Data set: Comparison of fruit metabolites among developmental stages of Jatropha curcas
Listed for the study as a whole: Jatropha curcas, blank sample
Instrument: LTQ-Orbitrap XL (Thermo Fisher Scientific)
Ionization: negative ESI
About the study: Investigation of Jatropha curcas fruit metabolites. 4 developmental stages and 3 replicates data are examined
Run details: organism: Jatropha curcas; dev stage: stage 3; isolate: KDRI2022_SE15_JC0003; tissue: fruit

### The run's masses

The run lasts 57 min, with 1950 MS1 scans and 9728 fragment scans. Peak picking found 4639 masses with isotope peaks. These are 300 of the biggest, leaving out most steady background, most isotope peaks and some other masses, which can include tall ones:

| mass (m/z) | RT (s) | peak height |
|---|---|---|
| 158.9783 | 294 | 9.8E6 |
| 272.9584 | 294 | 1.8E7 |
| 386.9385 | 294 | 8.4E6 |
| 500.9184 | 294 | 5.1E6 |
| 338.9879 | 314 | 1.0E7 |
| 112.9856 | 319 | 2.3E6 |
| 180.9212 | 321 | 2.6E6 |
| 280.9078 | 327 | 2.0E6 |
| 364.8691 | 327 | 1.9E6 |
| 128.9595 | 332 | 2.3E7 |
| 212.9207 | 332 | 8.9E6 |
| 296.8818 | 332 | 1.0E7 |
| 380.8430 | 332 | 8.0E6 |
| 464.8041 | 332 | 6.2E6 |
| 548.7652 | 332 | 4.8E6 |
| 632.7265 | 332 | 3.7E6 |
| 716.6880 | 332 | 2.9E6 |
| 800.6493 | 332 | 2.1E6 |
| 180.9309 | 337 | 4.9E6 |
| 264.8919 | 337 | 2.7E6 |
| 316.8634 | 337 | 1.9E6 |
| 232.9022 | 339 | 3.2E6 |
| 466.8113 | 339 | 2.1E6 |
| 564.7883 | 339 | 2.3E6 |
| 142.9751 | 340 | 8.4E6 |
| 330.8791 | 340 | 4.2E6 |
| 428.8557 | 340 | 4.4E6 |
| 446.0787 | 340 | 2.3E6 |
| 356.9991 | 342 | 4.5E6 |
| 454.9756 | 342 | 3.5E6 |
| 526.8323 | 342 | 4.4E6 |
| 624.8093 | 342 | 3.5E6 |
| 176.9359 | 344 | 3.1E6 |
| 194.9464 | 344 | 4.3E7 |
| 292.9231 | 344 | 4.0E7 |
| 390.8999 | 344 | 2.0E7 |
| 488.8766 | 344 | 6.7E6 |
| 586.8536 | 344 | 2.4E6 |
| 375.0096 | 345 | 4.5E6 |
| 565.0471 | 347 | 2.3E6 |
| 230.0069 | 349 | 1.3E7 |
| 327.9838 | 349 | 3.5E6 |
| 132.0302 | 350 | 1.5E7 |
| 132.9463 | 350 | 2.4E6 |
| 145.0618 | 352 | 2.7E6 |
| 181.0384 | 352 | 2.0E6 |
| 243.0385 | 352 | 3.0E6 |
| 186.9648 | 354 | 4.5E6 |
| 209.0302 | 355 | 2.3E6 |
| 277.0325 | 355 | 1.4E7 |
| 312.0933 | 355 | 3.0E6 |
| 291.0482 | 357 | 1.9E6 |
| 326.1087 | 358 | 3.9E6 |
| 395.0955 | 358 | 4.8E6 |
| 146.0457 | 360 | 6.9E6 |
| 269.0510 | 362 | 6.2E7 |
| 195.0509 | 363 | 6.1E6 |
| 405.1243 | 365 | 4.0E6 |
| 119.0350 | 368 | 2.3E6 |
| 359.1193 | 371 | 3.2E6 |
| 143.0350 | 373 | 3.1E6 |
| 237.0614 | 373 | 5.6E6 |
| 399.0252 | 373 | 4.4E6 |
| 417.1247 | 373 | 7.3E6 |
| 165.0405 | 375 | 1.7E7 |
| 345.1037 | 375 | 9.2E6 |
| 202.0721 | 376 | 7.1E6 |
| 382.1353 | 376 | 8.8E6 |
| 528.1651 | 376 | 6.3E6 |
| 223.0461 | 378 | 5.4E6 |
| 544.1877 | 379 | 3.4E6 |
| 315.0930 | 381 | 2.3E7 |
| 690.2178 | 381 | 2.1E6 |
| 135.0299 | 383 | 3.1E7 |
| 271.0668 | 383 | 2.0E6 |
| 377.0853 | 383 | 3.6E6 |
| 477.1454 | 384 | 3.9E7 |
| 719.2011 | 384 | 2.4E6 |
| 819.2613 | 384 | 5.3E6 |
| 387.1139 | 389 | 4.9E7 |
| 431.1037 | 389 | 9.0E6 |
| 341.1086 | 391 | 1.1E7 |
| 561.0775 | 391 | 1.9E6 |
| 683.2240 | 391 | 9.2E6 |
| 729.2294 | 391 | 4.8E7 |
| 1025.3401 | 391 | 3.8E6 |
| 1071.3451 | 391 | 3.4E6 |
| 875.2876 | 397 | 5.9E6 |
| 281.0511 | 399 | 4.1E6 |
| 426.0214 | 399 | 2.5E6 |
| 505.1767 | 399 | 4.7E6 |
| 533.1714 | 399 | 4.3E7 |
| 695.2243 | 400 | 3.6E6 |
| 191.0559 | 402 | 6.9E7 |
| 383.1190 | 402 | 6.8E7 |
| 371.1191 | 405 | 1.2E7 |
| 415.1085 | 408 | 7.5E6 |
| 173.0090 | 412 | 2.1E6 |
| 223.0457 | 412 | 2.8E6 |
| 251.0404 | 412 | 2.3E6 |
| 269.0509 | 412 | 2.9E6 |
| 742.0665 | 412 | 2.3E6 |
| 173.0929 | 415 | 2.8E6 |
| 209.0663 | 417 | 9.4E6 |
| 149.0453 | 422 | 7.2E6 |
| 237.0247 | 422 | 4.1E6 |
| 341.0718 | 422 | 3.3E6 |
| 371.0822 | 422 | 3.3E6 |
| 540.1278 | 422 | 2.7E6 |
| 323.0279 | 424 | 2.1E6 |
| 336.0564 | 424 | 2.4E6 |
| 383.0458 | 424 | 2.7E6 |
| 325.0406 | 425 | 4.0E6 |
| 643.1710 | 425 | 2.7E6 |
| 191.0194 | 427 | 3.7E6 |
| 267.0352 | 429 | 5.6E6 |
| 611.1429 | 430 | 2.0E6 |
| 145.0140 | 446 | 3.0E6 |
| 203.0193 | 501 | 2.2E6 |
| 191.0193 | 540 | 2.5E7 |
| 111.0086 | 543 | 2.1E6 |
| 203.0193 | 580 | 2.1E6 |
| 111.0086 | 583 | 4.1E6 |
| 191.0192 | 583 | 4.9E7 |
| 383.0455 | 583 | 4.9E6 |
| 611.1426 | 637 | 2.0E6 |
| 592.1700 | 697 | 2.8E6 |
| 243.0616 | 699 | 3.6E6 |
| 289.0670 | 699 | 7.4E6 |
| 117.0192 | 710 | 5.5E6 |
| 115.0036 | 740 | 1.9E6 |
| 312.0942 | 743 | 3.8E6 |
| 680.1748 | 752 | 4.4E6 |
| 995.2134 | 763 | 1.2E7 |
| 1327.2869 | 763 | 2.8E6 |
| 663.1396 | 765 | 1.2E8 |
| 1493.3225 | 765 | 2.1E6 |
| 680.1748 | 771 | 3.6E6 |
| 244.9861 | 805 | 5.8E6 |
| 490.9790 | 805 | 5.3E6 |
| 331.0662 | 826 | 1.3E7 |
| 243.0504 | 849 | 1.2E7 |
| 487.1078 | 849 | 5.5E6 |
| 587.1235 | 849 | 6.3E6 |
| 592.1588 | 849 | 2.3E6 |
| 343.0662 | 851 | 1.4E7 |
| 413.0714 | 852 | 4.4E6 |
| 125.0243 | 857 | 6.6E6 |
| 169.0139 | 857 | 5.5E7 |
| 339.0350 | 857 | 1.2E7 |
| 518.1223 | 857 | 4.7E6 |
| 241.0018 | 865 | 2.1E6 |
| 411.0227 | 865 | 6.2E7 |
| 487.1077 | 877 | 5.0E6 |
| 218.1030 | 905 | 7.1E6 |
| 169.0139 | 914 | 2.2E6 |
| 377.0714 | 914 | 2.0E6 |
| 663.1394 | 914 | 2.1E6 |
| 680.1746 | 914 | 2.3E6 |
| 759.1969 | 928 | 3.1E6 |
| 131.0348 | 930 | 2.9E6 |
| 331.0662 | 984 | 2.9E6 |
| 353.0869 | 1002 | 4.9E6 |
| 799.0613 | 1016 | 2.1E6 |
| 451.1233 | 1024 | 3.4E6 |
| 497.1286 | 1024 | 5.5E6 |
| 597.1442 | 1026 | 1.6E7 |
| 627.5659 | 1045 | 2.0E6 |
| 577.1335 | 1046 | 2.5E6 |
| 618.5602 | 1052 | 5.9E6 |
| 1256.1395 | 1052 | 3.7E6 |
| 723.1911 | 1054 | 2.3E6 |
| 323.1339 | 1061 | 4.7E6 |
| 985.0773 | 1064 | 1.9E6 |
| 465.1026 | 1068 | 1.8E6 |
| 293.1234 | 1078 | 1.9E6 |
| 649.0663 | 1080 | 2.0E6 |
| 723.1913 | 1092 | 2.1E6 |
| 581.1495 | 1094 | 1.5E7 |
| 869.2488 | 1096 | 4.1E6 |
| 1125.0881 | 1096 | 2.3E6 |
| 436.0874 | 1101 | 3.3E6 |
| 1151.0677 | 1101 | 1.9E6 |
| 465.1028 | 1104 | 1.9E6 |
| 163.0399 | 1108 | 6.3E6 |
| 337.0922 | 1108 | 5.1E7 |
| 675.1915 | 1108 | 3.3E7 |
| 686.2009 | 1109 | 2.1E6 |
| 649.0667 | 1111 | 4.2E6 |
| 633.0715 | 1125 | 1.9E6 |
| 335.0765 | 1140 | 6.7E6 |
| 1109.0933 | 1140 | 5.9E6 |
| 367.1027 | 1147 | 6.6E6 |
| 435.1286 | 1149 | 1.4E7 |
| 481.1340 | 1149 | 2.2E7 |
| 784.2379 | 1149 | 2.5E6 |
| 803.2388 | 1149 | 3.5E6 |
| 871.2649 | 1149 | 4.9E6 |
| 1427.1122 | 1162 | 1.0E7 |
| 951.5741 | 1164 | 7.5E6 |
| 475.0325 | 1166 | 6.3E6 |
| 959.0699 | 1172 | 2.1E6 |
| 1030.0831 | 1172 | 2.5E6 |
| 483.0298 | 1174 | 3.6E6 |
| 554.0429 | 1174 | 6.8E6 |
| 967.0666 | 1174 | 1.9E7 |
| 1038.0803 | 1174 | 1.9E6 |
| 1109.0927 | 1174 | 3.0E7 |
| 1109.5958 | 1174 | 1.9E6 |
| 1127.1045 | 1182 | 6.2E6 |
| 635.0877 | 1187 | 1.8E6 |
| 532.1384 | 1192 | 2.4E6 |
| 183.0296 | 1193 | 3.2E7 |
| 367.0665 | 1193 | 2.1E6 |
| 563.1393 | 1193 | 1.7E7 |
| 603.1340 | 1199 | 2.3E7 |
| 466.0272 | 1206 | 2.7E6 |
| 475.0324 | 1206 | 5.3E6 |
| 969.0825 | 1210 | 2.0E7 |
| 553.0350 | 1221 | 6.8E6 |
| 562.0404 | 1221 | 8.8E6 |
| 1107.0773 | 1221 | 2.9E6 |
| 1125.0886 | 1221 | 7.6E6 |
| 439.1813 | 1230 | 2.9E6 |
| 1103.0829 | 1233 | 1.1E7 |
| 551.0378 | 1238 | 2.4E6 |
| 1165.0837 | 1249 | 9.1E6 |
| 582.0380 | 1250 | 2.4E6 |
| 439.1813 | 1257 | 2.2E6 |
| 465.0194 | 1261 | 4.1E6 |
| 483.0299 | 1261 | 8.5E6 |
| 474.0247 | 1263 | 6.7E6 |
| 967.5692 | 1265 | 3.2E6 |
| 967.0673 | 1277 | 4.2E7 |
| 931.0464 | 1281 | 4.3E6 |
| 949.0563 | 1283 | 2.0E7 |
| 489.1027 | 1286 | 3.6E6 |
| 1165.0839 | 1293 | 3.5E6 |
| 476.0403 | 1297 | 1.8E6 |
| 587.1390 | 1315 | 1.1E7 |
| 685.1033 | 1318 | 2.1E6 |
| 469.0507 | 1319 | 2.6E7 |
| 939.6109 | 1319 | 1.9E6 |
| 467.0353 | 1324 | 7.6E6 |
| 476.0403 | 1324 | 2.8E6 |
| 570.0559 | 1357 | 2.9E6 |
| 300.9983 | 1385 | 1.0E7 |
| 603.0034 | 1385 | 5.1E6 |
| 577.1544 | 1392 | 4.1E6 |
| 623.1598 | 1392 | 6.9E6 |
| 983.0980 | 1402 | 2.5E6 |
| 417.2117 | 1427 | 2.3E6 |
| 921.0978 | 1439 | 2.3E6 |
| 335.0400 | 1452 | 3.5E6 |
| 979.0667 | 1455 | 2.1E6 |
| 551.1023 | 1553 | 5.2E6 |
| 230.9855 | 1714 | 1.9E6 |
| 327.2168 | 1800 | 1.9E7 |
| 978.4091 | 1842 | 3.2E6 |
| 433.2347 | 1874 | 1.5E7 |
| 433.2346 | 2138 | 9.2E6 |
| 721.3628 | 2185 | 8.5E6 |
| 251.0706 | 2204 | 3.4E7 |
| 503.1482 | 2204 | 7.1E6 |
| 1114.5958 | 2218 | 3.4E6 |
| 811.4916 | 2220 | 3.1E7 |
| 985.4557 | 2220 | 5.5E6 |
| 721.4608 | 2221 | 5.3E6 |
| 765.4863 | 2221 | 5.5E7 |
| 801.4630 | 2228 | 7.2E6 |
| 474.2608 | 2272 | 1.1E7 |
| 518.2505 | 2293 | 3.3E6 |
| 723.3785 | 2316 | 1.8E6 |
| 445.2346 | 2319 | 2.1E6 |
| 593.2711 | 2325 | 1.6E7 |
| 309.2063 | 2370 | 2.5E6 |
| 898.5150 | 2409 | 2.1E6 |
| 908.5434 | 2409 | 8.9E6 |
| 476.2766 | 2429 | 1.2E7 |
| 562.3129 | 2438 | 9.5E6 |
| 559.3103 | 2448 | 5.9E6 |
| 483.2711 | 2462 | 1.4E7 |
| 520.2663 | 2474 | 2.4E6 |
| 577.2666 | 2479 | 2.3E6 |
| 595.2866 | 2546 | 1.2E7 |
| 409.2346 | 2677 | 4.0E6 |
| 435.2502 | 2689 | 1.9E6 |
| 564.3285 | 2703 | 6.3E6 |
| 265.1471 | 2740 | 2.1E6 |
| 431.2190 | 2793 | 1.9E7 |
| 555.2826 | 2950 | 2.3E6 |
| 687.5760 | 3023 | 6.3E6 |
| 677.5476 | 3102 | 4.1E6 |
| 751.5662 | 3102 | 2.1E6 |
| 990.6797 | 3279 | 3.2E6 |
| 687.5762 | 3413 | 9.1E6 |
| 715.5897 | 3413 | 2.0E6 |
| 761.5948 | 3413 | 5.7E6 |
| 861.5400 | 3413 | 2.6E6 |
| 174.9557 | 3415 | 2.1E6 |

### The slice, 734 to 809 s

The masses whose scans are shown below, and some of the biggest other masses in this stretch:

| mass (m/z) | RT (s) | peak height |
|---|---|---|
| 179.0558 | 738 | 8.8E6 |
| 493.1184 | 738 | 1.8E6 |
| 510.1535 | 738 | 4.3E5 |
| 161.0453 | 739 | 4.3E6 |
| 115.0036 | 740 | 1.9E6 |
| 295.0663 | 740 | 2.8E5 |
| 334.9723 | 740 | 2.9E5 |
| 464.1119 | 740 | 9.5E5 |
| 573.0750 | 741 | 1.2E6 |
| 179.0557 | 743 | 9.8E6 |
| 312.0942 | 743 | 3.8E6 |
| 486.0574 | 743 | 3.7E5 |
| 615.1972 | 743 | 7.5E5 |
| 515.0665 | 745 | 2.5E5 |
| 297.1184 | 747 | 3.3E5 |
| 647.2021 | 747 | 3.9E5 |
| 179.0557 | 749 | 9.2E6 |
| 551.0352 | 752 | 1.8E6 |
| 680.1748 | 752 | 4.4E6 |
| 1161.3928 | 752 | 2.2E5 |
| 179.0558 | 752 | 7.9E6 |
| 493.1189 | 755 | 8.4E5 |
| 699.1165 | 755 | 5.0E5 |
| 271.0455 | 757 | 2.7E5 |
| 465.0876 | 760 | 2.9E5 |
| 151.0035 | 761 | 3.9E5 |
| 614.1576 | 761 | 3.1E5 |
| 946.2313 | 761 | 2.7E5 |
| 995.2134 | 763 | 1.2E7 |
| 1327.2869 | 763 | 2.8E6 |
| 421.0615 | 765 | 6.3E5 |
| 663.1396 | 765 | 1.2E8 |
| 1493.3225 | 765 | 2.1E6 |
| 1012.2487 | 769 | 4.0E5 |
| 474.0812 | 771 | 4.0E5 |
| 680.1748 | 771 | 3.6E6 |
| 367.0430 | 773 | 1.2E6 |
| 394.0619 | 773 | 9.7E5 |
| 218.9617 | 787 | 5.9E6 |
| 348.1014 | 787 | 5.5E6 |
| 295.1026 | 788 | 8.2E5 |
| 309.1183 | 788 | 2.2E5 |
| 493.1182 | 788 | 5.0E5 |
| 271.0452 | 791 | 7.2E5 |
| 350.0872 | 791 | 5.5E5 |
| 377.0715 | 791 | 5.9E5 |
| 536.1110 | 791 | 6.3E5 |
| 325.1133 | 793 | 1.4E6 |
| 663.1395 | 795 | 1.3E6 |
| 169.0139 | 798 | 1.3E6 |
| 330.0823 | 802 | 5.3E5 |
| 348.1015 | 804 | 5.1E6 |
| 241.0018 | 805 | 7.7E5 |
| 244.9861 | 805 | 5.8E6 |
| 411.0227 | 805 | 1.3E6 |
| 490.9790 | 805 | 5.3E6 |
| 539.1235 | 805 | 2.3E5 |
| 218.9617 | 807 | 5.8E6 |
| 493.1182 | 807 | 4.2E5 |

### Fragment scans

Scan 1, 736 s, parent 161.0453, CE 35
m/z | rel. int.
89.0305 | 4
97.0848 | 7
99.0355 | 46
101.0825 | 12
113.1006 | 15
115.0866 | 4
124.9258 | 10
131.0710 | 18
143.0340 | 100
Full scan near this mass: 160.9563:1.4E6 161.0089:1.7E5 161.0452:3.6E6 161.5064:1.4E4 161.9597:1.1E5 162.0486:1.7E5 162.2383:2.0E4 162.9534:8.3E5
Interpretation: Best ion formula, uncertain: C6H9O5-.
Annotated peaks:
- 143.0340 = C6H7O4-

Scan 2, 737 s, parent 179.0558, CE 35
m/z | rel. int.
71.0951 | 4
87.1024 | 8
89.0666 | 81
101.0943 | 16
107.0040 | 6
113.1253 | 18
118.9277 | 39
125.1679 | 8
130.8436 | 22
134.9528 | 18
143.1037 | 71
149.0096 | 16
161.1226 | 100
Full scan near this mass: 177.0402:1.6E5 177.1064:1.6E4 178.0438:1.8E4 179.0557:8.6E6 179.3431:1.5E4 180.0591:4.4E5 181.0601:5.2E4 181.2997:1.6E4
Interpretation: Best ion formula, uncertain: C6H11O6-. Another ion of the same compound would help confirm this. Much of the strong signal is not assigned to this ion.

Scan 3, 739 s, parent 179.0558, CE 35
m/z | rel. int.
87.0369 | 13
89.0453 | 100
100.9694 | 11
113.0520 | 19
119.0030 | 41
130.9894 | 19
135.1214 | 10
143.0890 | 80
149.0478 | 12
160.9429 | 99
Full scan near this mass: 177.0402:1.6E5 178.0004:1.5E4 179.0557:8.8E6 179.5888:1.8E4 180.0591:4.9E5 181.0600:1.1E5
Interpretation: Best ion formula, uncertain: C6H11O6-. Another ion of the same compound would help confirm this. Much of the strong signal is not assigned to this ion.

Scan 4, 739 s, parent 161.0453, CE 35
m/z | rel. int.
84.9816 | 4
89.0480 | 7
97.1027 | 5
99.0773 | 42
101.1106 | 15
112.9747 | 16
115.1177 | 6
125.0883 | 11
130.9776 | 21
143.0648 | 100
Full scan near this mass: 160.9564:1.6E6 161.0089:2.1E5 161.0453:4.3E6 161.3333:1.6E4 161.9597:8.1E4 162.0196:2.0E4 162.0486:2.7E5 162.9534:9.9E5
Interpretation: Best ion formula, uncertain: C6H9O5-. Much of the strong signal is not assigned to this ion.

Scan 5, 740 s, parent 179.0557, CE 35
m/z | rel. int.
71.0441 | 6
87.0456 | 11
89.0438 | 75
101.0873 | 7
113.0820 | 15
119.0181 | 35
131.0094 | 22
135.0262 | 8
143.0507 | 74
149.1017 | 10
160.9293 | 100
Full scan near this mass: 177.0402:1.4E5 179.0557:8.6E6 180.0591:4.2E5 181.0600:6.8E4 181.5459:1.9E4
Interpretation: Best ion formula, uncertain: C6H11O6-. Another ion of the same compound would help confirm this. Much of the strong signal is not assigned to this ion.

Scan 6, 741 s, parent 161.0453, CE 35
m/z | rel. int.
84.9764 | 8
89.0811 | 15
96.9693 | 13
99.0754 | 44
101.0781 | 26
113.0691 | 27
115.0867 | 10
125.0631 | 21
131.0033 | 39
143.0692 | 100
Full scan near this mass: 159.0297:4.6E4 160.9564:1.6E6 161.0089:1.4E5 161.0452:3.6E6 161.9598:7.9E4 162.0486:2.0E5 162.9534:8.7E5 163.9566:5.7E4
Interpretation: Best ion formula, uncertain: C6H9O5-. This scan alone may not settle the call. Much of the strong signal is not assigned to this ion.

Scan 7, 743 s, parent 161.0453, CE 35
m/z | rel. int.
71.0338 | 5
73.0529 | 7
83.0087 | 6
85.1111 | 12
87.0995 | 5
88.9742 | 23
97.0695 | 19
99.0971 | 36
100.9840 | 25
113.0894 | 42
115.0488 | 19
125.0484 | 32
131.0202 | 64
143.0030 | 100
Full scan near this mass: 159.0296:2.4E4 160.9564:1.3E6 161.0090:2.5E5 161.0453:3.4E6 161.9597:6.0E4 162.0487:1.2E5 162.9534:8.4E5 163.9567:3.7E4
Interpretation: Best ion formula, uncertain: C6H9O5-. This scan alone may not settle the call. Much of the strong signal is not assigned to this ion.

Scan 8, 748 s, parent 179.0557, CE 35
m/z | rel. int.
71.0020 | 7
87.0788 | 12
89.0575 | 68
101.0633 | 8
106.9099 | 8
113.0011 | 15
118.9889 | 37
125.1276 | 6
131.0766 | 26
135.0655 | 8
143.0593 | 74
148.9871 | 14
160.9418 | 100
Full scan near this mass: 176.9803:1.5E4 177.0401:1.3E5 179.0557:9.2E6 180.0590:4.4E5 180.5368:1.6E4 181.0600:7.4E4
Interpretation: Best ion formula, uncertain: C6H11O6-. Another ion of the same compound would help confirm this. Much of the strong signal is not assigned to this ion.

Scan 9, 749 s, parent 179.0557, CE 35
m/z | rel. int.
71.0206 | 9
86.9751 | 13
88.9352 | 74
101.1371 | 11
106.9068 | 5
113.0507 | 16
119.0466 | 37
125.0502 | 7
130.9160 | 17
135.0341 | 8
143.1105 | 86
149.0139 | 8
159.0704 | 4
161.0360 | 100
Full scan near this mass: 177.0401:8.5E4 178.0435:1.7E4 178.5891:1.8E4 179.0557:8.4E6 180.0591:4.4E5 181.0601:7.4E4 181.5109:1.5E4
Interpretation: Best ion formula, uncertain: C6H11O6-. Another ion of the same compound would help confirm this. Much of the strong signal is not assigned to this ion.

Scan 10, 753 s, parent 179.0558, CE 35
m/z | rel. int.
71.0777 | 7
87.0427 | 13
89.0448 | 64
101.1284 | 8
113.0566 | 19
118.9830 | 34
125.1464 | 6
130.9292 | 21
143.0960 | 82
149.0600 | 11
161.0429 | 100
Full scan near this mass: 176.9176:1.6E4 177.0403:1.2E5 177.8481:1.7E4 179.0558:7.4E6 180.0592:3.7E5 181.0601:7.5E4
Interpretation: Best ion formula, uncertain: C6H11O6-. Another ion of the same compound would help confirm this. Much of the strong signal is not assigned to this ion.

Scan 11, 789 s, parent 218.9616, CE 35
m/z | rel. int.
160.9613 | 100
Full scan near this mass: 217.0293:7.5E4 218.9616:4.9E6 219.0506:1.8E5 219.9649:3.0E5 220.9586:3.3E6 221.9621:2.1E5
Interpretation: Ion formula C8H5Cl2O3-; adduct and structure open. Much of the strong signal is not assigned to this ion.

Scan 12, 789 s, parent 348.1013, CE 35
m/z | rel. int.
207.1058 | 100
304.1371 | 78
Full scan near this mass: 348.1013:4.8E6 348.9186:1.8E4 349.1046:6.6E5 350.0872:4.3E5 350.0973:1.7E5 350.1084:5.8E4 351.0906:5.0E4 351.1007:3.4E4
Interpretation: [M-H]- of C16H19N3O4S; probably Ampicillin, CC1(C)SC2C(NC(=O)C(N)c3ccccc3)C(=O)N2C1C(=O)O or a near isomer. This scan alone may not settle the call.
Candidates for C16H19N3O4S [M-H]-, with the chance of each:
- Ampicillin, CC1(C)SC2C(NC(=O)C(N)c3ccccc3)C(=O)N2C1C(=O)O, p=16%
- Penicillin T, CC1(C)SC2C(NC(=O)Cc3ccc(N)cc3)C(=O)N2C1C(=O)O, p=3%
- something else, p=81%

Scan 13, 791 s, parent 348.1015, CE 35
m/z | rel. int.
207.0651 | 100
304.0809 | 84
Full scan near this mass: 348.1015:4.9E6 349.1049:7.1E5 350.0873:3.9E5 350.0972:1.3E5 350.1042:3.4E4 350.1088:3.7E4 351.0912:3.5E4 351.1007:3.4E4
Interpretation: [M-H]- of C16H19N3O4S; probably Ampicillin, CC1(C)SC2C(NC(=O)C(N)c3ccccc3)C(=O)N2C1C(=O)O or a near isomer. This scan alone may not settle the call.
Candidates for C16H19N3O4S [M-H]-, with the chance of each:
- Ampicillin, CC1(C)SC2C(NC(=O)C(N)c3ccccc3)C(=O)N2C1C(=O)O, p=16%
- Penicillin T, CC1(C)SC2C(NC(=O)Cc3ccc(N)cc3)C(=O)N2C1C(=O)O, p=3%
- something else, p=81%

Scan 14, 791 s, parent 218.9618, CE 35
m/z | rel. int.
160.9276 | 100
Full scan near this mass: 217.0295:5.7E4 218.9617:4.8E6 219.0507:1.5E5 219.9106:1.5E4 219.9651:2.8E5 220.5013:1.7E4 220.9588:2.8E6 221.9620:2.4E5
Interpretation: Ion formula C8H5Cl2O3-; adduct and structure open. This scan alone may not settle the call. Much of the strong signal is not assigned to this ion.

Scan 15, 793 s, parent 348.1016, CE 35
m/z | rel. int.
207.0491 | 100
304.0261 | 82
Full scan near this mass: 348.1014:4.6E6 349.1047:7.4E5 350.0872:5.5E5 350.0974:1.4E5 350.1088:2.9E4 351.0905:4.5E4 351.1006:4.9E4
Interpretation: [M-H]- of C16H19N3O4S; probably Ampicillin, CC1(C)SC2C(NC(=O)C(N)c3ccccc3)C(=O)N2C1C(=O)O or a near isomer. This scan alone may not settle the call.
Annotated peaks:
- 207.0491 = C11H11O2S-
Candidates for C16H19N3O4S [M-H]-, with the chance of each:
- Ampicillin, CC1(C)SC2C(NC(=O)C(N)c3ccccc3)C(=O)N2C1C(=O)O, p=16%
- Penicillin T, CC1(C)SC2C(NC(=O)Cc3ccc(N)cc3)C(=O)N2C1C(=O)O, p=3%
- something else, p=81%

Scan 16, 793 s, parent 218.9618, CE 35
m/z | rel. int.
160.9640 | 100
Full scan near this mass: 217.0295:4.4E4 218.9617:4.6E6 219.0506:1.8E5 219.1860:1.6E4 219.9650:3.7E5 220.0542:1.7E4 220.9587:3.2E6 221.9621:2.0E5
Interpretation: Ion formula C8H5Cl2O3-; adduct and structure open. This scan alone may not settle the call. Much of the strong signal is not assigned to this ion.

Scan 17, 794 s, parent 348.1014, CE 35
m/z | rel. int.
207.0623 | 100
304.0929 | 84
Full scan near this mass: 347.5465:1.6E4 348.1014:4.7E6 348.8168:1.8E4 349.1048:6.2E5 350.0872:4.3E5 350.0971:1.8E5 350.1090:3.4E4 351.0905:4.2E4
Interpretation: Best ion formula, uncertain: C16H18N3O4S-. This scan alone may not settle the call. Much of the strong signal is not assigned to this ion.

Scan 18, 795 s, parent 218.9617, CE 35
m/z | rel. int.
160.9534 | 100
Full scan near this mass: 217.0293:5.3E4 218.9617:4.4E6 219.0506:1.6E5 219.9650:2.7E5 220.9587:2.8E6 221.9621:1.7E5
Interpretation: Ion formula C8H5Cl2O3-; adduct and structure open. Much of the strong signal is not assigned to this ion.

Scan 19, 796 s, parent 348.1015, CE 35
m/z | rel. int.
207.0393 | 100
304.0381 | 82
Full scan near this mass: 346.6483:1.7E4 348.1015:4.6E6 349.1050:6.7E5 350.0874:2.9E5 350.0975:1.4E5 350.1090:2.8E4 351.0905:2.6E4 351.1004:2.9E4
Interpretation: [M-H]- of C16H19N3O4S; probably Ampicillin, CC1(C)SC2C(NC(=O)C(N)c3ccccc3)C(=O)N2C1C(=O)O or a near isomer. This scan alone may not settle the call.
Annotated peaks:
- 207.0393 = C9H7N2O4-
- 304.0381 = C13H10N3O4S-
Candidates for C16H19N3O4S [M-H]-, with the chance of each:
- Ampicillin, CC1(C)SC2C(NC(=O)C(N)c3ccccc3)C(=O)N2C1C(=O)O, p=16%
- Penicillin T, CC1(C)SC2C(NC(=O)Cc3ccc(N)cc3)C(=O)N2C1C(=O)O, p=3%
- something else, p=81%

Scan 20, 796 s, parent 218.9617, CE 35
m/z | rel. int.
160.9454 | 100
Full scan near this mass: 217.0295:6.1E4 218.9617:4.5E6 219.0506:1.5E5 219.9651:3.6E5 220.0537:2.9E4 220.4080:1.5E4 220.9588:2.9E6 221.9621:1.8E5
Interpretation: Best ion formula, uncertain: C8H5Cl2O3-. This scan alone may not settle the call. Much of the strong signal is not assigned to this ion.

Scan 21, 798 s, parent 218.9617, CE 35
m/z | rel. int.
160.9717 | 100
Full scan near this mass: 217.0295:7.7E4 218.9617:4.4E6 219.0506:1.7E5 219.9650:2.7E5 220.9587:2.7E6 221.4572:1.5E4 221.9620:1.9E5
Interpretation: Best ion formula, uncertain: C8H5Cl2O3-. Much of the strong signal is not assigned to this ion.

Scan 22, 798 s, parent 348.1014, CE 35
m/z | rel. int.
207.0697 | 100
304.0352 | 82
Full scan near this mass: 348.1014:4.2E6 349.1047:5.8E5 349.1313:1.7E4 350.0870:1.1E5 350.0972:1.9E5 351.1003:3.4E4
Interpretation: Best ion formula, uncertain: C16H18N3O4S-. This scan alone may not settle the call.

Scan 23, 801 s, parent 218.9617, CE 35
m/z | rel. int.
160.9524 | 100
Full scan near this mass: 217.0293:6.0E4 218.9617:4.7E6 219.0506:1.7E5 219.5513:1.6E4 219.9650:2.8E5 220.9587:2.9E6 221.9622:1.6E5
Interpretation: Ion formula C8H5Cl2O3-; adduct and structure open. This scan alone may not settle the call. Much of the strong signal is not assigned to this ion.

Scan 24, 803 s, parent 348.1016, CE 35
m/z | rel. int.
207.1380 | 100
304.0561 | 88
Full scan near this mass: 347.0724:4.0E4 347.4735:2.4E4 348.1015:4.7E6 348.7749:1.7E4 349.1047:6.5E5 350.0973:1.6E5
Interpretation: Best ion formula, uncertain: C16H18N3O4S-. This scan alone may not settle the call.

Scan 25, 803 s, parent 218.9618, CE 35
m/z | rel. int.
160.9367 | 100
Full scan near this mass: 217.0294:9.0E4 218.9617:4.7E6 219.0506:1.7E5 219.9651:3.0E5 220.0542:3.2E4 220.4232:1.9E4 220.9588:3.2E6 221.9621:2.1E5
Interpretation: Best ion formula, uncertain: C8H5Cl2O3-. Much of the strong signal is not assigned to this ion.

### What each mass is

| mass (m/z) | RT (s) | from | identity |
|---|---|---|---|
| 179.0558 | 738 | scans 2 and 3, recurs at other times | tentatively C6H11O6- (the spectrum may be mixed) (perhaps background, or a peak's tail) |
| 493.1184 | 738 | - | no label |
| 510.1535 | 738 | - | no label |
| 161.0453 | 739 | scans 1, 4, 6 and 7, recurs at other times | tentatively C6H9O5- (perhaps background, or a peak's tail) |
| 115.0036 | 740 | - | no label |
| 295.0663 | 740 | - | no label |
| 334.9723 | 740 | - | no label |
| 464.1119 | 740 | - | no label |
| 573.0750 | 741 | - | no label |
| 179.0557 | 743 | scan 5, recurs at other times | tentatively C6H11O6- (the spectrum may be mixed) (perhaps background, or a peak's tail) |
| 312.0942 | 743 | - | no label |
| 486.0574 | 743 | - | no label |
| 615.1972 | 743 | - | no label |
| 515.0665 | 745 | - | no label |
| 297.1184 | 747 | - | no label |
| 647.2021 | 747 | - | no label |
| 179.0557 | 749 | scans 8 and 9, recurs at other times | tentatively C6H11O6- (the spectrum may be mixed) (perhaps background, or a peak's tail) |
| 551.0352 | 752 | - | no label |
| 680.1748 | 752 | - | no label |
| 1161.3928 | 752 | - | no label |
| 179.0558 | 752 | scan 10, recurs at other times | tentatively C6H11O6- (the spectrum may be mixed) (perhaps background, or a peak's tail) |
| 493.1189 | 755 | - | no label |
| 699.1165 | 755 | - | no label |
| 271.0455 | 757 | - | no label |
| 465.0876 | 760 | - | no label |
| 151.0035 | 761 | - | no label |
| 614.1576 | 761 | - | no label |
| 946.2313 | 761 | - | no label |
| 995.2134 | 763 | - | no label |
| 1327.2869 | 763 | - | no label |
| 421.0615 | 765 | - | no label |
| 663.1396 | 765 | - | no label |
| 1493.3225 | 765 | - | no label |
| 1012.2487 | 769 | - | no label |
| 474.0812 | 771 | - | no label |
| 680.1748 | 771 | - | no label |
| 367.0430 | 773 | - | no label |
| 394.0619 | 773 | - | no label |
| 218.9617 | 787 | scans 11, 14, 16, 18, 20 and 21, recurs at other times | probably C8H5Cl2O3- (the spectrum may be mixed) (perhaps background, or a peak's tail) |
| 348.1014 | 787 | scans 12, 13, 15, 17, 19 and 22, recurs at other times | likely Ampicillin or an isomer, C16H19N3O4S [M-H]- (perhaps background, or a peak's tail) |
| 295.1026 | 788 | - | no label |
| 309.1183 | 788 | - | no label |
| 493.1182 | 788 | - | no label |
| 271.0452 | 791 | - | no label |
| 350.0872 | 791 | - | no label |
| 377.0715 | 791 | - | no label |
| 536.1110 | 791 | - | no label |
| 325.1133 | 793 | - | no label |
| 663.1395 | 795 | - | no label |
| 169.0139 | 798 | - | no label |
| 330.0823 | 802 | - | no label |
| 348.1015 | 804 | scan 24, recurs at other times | tentatively C16H18N3O4S- (perhaps background, or a peak's tail) |
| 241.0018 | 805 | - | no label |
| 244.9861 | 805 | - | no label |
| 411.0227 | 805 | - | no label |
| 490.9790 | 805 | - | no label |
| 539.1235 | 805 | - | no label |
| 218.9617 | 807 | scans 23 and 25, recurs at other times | probably C8H5Cl2O3- (the spectrum may be mixed) (perhaps background, or a peak's tail) |
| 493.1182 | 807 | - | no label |